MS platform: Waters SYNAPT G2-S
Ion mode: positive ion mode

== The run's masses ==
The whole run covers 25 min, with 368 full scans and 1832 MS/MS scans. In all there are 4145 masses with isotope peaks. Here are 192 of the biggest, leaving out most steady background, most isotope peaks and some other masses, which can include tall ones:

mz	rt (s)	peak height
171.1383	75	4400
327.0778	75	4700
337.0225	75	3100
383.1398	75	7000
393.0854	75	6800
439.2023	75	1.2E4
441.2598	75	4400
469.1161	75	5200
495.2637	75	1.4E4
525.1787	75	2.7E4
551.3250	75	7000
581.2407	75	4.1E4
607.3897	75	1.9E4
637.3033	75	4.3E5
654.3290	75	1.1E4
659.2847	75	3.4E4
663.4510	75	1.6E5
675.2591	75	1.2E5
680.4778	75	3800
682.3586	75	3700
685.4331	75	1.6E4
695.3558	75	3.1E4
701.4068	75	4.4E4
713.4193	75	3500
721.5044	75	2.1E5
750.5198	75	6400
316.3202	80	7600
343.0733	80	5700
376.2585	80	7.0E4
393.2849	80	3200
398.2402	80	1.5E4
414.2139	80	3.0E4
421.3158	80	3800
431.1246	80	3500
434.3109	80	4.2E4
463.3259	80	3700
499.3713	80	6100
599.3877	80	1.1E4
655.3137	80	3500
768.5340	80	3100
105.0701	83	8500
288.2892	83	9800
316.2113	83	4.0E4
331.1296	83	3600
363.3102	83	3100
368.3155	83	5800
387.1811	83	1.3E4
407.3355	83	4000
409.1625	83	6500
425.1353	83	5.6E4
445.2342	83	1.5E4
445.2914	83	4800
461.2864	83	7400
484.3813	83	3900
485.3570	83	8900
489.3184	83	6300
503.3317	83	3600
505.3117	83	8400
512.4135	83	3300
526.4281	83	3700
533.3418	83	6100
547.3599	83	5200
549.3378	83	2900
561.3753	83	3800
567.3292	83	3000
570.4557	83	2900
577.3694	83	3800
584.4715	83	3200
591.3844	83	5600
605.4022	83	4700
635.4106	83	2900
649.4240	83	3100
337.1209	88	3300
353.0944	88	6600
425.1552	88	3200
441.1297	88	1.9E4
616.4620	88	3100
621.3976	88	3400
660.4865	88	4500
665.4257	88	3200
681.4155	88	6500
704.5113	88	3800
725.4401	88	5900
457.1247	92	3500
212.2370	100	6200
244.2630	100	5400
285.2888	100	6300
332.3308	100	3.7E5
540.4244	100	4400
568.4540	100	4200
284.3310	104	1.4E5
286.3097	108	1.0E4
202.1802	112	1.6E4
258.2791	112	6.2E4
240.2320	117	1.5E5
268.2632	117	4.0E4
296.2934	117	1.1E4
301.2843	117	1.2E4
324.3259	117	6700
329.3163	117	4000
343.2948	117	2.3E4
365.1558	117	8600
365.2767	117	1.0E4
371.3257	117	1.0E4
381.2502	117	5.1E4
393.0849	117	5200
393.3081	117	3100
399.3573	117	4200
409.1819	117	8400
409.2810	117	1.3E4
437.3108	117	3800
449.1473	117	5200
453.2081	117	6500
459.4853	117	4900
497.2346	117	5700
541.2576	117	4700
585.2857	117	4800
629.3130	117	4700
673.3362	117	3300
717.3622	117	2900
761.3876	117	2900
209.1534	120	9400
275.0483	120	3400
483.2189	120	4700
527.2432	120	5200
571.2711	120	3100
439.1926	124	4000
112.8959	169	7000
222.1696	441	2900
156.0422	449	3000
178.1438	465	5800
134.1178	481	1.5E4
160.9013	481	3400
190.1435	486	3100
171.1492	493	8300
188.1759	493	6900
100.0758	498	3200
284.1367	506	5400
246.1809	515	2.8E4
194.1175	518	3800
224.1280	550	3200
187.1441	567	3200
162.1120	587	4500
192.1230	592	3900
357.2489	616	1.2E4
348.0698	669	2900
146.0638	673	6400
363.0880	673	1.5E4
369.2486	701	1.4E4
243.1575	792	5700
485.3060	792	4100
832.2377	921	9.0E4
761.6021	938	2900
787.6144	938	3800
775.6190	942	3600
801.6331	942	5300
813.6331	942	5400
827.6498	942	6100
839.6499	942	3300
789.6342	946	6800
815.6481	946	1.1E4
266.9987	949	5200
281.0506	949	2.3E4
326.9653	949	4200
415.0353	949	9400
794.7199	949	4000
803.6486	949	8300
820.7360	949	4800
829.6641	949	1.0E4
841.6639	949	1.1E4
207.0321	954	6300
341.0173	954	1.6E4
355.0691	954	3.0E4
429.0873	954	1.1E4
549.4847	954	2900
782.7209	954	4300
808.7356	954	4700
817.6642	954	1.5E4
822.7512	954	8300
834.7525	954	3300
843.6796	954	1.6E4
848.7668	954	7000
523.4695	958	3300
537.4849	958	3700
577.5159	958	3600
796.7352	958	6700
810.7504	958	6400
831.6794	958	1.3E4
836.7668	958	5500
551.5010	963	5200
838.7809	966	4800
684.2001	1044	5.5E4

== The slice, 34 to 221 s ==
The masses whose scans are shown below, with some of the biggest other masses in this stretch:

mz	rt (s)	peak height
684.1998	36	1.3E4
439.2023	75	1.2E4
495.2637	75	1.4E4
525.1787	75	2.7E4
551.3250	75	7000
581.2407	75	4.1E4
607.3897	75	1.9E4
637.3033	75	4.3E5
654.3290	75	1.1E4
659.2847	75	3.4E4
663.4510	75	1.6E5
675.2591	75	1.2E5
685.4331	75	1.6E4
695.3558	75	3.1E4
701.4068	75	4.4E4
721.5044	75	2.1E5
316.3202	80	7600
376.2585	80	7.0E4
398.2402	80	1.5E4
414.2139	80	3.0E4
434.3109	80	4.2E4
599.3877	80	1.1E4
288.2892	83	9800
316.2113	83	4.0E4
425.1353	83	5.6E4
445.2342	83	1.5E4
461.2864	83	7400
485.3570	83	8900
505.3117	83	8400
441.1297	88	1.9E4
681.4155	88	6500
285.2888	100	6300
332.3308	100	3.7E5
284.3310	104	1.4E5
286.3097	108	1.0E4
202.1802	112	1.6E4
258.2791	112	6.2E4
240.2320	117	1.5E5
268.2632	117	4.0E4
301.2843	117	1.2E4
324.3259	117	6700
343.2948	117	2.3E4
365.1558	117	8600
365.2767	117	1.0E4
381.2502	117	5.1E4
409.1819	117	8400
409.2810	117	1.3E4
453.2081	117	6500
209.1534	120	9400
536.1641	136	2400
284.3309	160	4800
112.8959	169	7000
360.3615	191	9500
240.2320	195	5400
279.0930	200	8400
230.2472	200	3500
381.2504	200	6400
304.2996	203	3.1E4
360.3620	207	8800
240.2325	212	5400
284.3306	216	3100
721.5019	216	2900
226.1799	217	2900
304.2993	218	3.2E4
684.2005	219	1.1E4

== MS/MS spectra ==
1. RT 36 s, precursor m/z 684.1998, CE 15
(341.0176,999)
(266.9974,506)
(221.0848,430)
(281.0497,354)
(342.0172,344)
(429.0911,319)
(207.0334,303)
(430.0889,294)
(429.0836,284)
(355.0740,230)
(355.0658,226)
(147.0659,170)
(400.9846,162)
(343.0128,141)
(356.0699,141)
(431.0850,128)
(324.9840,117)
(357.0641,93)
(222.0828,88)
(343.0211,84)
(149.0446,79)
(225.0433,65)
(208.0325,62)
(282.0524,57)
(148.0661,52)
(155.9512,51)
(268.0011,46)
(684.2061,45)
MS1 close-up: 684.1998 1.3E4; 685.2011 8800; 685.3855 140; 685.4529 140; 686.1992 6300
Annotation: Likely siloxane background ion.

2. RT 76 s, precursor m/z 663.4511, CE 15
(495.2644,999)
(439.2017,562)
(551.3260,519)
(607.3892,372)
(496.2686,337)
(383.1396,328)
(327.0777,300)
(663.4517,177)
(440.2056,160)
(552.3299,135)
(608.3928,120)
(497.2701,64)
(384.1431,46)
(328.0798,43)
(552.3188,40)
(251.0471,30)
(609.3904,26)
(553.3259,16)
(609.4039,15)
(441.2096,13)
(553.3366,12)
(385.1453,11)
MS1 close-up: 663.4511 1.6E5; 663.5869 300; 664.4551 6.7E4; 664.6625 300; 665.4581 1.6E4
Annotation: Putatively Tris(2,4-di-tert-butylphenyl)phosphate (C42H63O4P, [M+H]+): CC(C)(C)c1ccc(OP(=O)(Oc2ccc(C(C)(C)C)cc2C(C)(C)C)Oc2ccc(C(C)(C)C)cc2C(C)(C)C)c(C(C)(C)C)c1.
Peaks:
m/z 327.0777 C18H16O4P+
m/z 383.1396 C22H24O4P+
m/z 439.2017 C26H32O4P+
m/z 495.2644 C30H40O4P+ (C12H24 lost)
m/z 607.3892 C38H56O4P+ (C4H8 lost)
m/z 663.4517 C42H64O4P+ precursor

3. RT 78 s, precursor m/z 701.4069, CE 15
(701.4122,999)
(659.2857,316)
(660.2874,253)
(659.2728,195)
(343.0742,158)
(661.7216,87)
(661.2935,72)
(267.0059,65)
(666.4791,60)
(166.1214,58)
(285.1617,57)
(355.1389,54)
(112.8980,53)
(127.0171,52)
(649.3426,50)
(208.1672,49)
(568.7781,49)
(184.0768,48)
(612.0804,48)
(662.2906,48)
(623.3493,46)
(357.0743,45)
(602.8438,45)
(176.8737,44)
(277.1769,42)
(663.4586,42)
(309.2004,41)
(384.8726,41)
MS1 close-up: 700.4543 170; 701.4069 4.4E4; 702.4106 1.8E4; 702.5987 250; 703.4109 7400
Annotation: Appears at about the same time as scan 2, and together they fit one molecule, C42H63O4P, as [M+H]+ there and [M+K]+ here. The ion is then C42H63KO4P+.

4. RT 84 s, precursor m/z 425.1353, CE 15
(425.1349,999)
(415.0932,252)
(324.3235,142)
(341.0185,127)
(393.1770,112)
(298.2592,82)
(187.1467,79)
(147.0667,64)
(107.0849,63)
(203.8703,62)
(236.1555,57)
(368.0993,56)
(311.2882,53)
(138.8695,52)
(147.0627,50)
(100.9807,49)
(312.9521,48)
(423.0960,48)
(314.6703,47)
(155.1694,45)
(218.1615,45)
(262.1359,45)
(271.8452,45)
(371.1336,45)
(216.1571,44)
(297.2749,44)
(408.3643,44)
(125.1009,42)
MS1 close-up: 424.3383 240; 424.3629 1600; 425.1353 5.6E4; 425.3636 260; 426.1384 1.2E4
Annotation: By mass alone: 147.0667 C7H7N4+, 107.0849 C8H11+.

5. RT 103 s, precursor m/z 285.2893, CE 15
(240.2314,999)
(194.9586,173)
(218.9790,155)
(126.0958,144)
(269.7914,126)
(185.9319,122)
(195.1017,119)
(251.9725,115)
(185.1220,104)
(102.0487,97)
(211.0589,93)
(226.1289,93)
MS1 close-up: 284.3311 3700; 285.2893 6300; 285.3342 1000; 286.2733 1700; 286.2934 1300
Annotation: Ion formula probably C17H37N2O+.

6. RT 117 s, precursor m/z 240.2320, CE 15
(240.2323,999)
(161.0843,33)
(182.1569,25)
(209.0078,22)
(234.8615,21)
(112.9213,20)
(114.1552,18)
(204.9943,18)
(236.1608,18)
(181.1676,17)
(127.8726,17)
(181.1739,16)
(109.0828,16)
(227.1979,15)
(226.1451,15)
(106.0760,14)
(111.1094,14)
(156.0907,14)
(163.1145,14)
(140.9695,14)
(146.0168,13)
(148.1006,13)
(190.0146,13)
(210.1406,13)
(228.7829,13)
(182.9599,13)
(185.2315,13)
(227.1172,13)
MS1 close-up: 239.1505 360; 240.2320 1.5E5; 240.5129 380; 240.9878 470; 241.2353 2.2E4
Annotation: Ion formula probably C15H30NO+. May be an in-source fragment.

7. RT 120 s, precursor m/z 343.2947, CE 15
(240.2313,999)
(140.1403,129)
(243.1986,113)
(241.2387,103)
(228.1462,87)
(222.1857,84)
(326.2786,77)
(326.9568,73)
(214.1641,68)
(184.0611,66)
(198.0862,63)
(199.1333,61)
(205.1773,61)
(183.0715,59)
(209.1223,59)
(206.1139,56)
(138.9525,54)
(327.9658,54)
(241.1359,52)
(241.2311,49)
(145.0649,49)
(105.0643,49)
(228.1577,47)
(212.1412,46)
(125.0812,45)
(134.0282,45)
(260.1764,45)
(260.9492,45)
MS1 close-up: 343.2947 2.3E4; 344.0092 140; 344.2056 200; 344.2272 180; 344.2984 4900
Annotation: Ion formula probably C19H39N2O3+.
Peaks:
m/z 145.0649 C10H9O+
m/z 199.1333 C11H19O3+ (C8H20N2 lost)
m/z 240.2313 C15H30NO+ (C4H9NO2 lost)
m/z 243.1986 C17H25N+•

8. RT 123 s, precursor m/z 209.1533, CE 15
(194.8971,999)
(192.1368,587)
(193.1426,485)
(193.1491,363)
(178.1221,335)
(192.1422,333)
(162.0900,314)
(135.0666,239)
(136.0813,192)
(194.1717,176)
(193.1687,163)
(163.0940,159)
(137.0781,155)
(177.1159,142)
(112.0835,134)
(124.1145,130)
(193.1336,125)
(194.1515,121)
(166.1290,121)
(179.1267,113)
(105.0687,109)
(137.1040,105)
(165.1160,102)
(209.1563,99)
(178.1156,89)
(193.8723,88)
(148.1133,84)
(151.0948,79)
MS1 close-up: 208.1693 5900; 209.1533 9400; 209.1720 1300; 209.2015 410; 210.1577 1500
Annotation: Ion formula probably C13H21O2+. Some main peaks are unassigned, so the spectrum may be mixed.

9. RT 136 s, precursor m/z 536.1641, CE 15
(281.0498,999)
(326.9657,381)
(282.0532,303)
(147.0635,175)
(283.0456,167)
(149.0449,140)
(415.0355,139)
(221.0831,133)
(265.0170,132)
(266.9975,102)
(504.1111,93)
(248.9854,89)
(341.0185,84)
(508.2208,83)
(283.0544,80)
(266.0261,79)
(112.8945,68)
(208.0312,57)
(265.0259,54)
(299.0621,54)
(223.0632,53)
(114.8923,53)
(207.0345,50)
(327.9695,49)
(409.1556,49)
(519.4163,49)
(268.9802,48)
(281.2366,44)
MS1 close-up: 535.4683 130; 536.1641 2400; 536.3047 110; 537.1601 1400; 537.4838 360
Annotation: Likely siloxane background ion.

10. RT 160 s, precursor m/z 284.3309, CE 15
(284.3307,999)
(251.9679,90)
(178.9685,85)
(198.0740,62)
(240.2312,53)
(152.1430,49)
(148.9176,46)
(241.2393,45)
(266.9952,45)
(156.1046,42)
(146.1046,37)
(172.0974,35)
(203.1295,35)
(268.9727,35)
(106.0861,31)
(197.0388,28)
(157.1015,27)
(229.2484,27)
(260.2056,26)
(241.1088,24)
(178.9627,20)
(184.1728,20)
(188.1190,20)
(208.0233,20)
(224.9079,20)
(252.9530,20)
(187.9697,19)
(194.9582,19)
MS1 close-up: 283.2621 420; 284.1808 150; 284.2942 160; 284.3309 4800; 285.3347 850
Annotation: No confident match or formula.

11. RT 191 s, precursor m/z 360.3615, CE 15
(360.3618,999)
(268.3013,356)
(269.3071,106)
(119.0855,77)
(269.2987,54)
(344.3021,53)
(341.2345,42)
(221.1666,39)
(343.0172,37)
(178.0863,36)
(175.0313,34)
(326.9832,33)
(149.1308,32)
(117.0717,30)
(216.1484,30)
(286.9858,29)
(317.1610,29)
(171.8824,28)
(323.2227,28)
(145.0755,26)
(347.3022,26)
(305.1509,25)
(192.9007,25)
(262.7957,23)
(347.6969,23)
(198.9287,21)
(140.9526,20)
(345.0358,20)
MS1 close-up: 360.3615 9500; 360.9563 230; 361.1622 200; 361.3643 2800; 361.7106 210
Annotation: Ion formula C25H46N+; adduct and structure open.

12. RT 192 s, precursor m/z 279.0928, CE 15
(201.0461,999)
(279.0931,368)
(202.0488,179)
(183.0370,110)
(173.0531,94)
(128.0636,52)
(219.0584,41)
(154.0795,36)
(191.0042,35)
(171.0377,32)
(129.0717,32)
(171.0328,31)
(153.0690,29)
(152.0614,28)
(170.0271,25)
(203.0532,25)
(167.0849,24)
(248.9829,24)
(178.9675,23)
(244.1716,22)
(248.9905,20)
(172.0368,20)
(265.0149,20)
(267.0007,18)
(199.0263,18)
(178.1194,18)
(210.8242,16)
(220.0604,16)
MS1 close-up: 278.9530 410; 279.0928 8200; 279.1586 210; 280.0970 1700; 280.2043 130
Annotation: [M+H]+ of C18H15OP; best candidate, uncertain: Triphenylphosphine oxide, O=P(c1ccccc1)(c1ccccc1)c1ccccc1. A better scan would help confirm this.
Peaks:
m/z 201.0461 C12H10OP+ (C6H6 lost)
m/z 279.0931 C18H16OP+ precursor
Possible structures for C18H15OP [M+H]+ (probability):
Triphenylphosphine oxide, O=P(c1ccccc1)(c1ccccc1)c1ccccc1 58%
2-diphenylphosphanylphenol, Oc1ccccc1P(c1ccccc1)c1ccccc1 3%
other 39%

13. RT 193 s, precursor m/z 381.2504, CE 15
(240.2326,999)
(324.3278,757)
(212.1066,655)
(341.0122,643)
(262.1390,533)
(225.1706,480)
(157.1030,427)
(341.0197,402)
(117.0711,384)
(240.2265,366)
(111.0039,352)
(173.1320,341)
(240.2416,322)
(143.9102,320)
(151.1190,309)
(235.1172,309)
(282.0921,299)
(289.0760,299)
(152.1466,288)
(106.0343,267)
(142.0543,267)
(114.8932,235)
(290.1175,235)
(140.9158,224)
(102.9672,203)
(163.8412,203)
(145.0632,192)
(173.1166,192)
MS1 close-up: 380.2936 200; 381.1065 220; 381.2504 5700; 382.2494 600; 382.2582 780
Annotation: Neutral losses: C2H8NO4P to 240.2326. By mass alone: 173.1320 C13H17+.

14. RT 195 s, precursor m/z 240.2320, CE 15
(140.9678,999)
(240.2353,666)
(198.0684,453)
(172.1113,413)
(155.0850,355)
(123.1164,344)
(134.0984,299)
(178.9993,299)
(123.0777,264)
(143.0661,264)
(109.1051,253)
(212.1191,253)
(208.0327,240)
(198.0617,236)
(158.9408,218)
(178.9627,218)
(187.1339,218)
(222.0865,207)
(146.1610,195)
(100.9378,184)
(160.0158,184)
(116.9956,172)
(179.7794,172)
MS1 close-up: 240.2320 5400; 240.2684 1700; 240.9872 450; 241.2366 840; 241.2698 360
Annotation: By mass alone: 123.1164 C9H15+.

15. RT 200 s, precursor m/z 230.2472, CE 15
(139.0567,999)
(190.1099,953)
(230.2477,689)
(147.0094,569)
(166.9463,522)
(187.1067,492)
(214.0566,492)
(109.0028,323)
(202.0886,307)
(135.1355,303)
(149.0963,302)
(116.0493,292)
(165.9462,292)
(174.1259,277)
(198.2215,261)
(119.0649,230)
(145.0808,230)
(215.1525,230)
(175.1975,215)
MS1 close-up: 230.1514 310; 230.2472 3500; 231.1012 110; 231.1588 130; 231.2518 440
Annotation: Neutral losses: CH4O to 198.2215.

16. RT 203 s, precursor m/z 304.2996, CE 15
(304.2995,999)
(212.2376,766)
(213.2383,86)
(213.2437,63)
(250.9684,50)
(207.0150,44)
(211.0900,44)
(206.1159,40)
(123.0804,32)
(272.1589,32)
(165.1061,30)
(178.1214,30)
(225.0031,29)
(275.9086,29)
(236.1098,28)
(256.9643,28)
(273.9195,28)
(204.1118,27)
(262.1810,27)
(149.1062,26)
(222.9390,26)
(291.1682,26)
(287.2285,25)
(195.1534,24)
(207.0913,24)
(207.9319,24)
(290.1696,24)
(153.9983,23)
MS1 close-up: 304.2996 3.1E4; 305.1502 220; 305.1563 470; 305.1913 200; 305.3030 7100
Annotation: Tentatively Benzododecinium, CCCCCCCCCCCC[N+](C)(C)Cc1ccccc1 or a related isomer (C21H38N, [M]+). Class: Benzene and substituted derivatives.
Peaks:
m/z 212.2376 C14H30N+ (C7H8 lost)
m/z 304.2995 C21H38N+ precursor

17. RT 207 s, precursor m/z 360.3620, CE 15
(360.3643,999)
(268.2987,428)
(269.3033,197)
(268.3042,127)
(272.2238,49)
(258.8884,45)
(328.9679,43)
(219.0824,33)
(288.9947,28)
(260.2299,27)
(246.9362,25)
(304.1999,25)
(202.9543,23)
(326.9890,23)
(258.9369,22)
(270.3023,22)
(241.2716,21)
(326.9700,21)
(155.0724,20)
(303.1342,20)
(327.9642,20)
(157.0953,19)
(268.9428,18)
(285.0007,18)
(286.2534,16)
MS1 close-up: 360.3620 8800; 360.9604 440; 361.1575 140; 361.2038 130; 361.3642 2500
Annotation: Ion formula C25H46N+; adduct and structure open.

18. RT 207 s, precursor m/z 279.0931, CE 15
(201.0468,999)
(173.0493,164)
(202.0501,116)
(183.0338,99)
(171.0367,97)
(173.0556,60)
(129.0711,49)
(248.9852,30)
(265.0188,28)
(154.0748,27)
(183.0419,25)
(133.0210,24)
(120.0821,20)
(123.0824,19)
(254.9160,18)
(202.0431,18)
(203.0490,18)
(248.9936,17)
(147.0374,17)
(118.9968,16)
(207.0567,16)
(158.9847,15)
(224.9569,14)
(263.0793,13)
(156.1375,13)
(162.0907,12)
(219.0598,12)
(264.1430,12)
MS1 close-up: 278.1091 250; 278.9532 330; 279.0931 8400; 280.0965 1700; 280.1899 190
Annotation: [M+H]+ of C18H15OP; best candidate, uncertain: Triphenylphosphine oxide, O=P(c1ccccc1)(c1ccccc1)c1ccccc1. A better scan would help confirm this.
Peaks:
m/z 201.0468 C12H10OP+ (C6H6 lost)
Possible structures for C18H15OP [M+H]+ (probability):
Triphenylphosphine oxide, O=P(c1ccccc1)(c1ccccc1)c1ccccc1 58%
other 42%

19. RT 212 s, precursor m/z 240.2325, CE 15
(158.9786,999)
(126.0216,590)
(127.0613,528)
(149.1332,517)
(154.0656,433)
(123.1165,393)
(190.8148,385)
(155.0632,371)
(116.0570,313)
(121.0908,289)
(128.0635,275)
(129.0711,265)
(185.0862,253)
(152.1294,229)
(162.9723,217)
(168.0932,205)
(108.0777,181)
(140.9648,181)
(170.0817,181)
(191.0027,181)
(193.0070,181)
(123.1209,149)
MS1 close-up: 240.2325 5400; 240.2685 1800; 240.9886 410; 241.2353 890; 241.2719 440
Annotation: By mass alone: 123.1165 C9H15+.

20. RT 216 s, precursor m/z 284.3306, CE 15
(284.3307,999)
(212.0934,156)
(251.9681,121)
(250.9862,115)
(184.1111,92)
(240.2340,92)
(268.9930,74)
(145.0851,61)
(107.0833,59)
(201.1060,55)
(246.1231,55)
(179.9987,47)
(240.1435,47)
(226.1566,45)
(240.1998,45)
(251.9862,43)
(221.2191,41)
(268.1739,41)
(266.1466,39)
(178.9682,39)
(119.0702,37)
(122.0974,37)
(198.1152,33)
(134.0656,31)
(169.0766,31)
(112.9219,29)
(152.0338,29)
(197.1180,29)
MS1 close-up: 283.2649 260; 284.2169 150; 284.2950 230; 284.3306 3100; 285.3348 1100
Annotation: No confident match or formula.

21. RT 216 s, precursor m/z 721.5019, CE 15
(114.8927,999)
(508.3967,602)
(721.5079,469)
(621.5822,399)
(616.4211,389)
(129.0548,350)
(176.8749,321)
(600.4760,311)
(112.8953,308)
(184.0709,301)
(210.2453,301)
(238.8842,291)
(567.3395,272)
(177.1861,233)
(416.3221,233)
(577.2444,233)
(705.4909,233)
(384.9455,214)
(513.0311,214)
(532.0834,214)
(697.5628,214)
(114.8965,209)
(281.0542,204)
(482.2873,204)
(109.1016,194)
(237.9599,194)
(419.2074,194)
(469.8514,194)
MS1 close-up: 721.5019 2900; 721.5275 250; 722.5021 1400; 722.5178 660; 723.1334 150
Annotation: By mass alone: 129.0548 C6H9O3+, 109.1016 C8H13+.

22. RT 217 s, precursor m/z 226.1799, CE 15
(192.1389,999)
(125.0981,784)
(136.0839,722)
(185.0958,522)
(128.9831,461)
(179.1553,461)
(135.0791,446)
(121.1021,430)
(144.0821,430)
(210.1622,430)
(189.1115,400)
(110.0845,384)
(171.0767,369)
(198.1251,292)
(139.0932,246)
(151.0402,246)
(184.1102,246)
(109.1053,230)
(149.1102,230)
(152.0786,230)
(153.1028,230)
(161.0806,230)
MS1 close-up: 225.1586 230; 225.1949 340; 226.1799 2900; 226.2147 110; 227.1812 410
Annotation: Ion formula probably C13H24NO2+. Some main peaks are unassigned, so the spectrum may be mixed.

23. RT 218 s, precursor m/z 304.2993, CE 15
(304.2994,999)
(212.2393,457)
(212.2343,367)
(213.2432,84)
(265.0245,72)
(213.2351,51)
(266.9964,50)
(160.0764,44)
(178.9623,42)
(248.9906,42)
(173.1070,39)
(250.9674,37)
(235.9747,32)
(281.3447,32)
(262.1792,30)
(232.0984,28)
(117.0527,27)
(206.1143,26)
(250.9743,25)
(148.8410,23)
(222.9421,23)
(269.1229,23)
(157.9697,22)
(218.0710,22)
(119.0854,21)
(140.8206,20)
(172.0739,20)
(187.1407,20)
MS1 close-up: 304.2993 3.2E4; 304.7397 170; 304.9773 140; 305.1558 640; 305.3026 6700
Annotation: Ion formula C21H38N+; adduct and structure open.

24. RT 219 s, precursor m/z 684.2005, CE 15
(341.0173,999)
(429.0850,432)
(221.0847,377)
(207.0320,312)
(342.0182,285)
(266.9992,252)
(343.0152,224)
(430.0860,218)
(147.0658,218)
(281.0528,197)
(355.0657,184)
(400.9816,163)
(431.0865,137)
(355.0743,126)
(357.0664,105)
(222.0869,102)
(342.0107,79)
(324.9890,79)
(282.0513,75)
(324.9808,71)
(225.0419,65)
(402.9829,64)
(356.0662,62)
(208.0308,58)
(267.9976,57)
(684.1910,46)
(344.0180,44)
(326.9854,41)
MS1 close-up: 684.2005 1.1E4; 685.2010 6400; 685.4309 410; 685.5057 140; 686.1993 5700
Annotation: Likely siloxane background ion.

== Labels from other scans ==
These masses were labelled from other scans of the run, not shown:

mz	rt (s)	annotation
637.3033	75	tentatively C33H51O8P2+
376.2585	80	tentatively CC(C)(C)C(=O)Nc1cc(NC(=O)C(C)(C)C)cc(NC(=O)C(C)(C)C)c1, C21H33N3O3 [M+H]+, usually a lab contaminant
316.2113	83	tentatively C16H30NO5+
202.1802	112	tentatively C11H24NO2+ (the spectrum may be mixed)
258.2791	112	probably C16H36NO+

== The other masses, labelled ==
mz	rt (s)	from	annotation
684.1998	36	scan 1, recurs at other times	probably a siloxane background ion (perhaps background, or a peak's tail)
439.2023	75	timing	probably an in-source fragment of the molecule that gives 663.4510 (putatively Tris(2,4-di-tert-butylphenyl)phosphate), usually a lab contaminant
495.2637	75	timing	probably an in-source fragment of the molecule that gives 663.4510 (putatively Tris(2,4-di-tert-butylphenyl)phosphate), usually a lab contaminant
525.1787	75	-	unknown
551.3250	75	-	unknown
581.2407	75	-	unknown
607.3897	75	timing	probably an in-source fragment of the molecule that gives 663.4510 (putatively Tris(2,4-di-tert-butylphenyl)phosphate), usually a lab contaminant
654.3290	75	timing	probably [M+NH4]+ of the molecule that gives 637.3033 (tentatively C33H50O8P2)
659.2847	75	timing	probably [M+Na]+ of the molecule that gives 637.3033 (tentatively C33H50O8P2)
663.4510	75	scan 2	putatively Tris(2,4-di-tert-butylphenyl)phosphate, C42H63O4P [M+H]+, usually a lab contaminant
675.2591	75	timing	probably [M+K]+ of the molecule that gives 637.3033 (tentatively C33H50O8P2)
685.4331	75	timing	probably [M+Na]+ of the molecule that gives 663.4510 (putatively Tris(2,4-di-tert-butylphenyl)phosphate), usually a lab contaminant
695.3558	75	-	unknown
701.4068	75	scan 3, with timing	probably [M+K]+ of the molecule that gives 663.4510 (putatively Tris(2,4-di-tert-butylphenyl)phosphate), usually a lab contaminant
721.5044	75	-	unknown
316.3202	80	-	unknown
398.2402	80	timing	probably [M+Na]+ of the molecule that gives 376.2585 (C21H33N3O3), usually a lab contaminant
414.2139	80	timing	probably [M+K]+ of the molecule that gives 376.2585 (C21H33N3O3), usually a lab contaminant
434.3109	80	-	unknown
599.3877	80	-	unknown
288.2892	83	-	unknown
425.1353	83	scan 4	unknown
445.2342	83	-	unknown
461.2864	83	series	likely a PEG-type polymer or detergent, in a series 44.026 Da apart in neutral mass
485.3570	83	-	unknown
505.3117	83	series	likely a PEG-type polymer or detergent, in a series 44.026 Da apart in neutral mass
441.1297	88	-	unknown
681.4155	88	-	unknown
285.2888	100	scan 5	tentatively C17H37N2O+
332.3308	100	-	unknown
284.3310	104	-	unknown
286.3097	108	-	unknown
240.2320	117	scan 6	tentatively C15H30NO+
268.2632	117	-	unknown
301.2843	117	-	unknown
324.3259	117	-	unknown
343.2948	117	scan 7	tentatively C19H39N2O3+, which with 365.2767 and 381.2502 fits [M+H]+ of C19H38N2O3
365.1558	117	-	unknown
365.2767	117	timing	probably [M+Na]+ of the molecule that gives 343.2948 (tentatively C19H38N2O3)
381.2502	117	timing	probably [M+K]+ of the molecule that gives 343.2948 (tentatively C19H38N2O3)
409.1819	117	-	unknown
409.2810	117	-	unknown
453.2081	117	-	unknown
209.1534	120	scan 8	tentatively C13H21O2+ (the spectrum may be mixed)
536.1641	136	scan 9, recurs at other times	probably a siloxane background ion (perhaps background, or a peak's tail)
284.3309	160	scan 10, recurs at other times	unknown (perhaps background, or a peak's tail)
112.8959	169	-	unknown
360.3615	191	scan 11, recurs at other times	probably C25H46N+ (perhaps background, or a peak's tail)
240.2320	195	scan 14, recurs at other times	unknown (perhaps background, or a peak's tail)
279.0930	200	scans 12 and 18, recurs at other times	tentatively Triphenylphosphine oxide, C18H15OP [M+H]+, usually a lab contaminant (perhaps background, or a peak's tail)
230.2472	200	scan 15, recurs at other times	unknown (perhaps background, or a peak's tail)
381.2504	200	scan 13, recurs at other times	unknown (perhaps background, or a peak's tail)
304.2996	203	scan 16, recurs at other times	tentatively Benzododecinium or an isomer, C21H38N [M]+, usually a lab contaminant (perhaps background, or a peak's tail)
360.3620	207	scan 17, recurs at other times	probably C25H46N+ (perhaps background, or a peak's tail)
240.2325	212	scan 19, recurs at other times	unknown (perhaps background, or a peak's tail)
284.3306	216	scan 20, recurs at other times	unknown (perhaps background, or a peak's tail)
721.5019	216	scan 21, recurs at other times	unknown (perhaps background, or a peak's tail)
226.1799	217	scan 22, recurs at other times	tentatively C13H24NO2+ (the spectrum may be mixed) (perhaps background, or a peak's tail)
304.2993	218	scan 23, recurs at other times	probably C21H38N+ (perhaps background, or a peak's tail)
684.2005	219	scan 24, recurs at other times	probably a siloxane background ion (perhaps background, or a peak's tail)

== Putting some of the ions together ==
- At 75 s, 6 masses probably come from one molecule, putatively Tris(2,4-di-tert-butylphenyl)phosphate (C42H63O4P), usually a lab contaminant: 663.4510 [M+H]+, 685.4331 [M+Na]+, 701.4068 [M+K]+, 439.2023 fragment, 495.2637 fragment and 607.3897 fragment.
- At 75 s, 4 masses probably come from one molecule, C33H50O8P2: 637.3033 [M+H]+, 659.2847 [M+Na]+, 654.3290 [M+NH4]+ and 675.2591 [M+K]+.
- At 80 s, 3 masses probably come from one molecule, tentatively CC(C)(C)C(=O)Nc1cc(NC(=O)C(C)(C)C)cc(NC(=O)C(C)(C)C)c1 (C21H33N3O3), usually a lab contaminant: 376.2585 [M+H]+, 398.2402 [M+Na]+ and 414.2139 [M+K]+.
- At 117 s, 3 masses probably come from one molecule, C19H38N2O3: 343.2948 [M+H]+, 365.2767 [M+Na]+ and 381.2502 [M+K]+.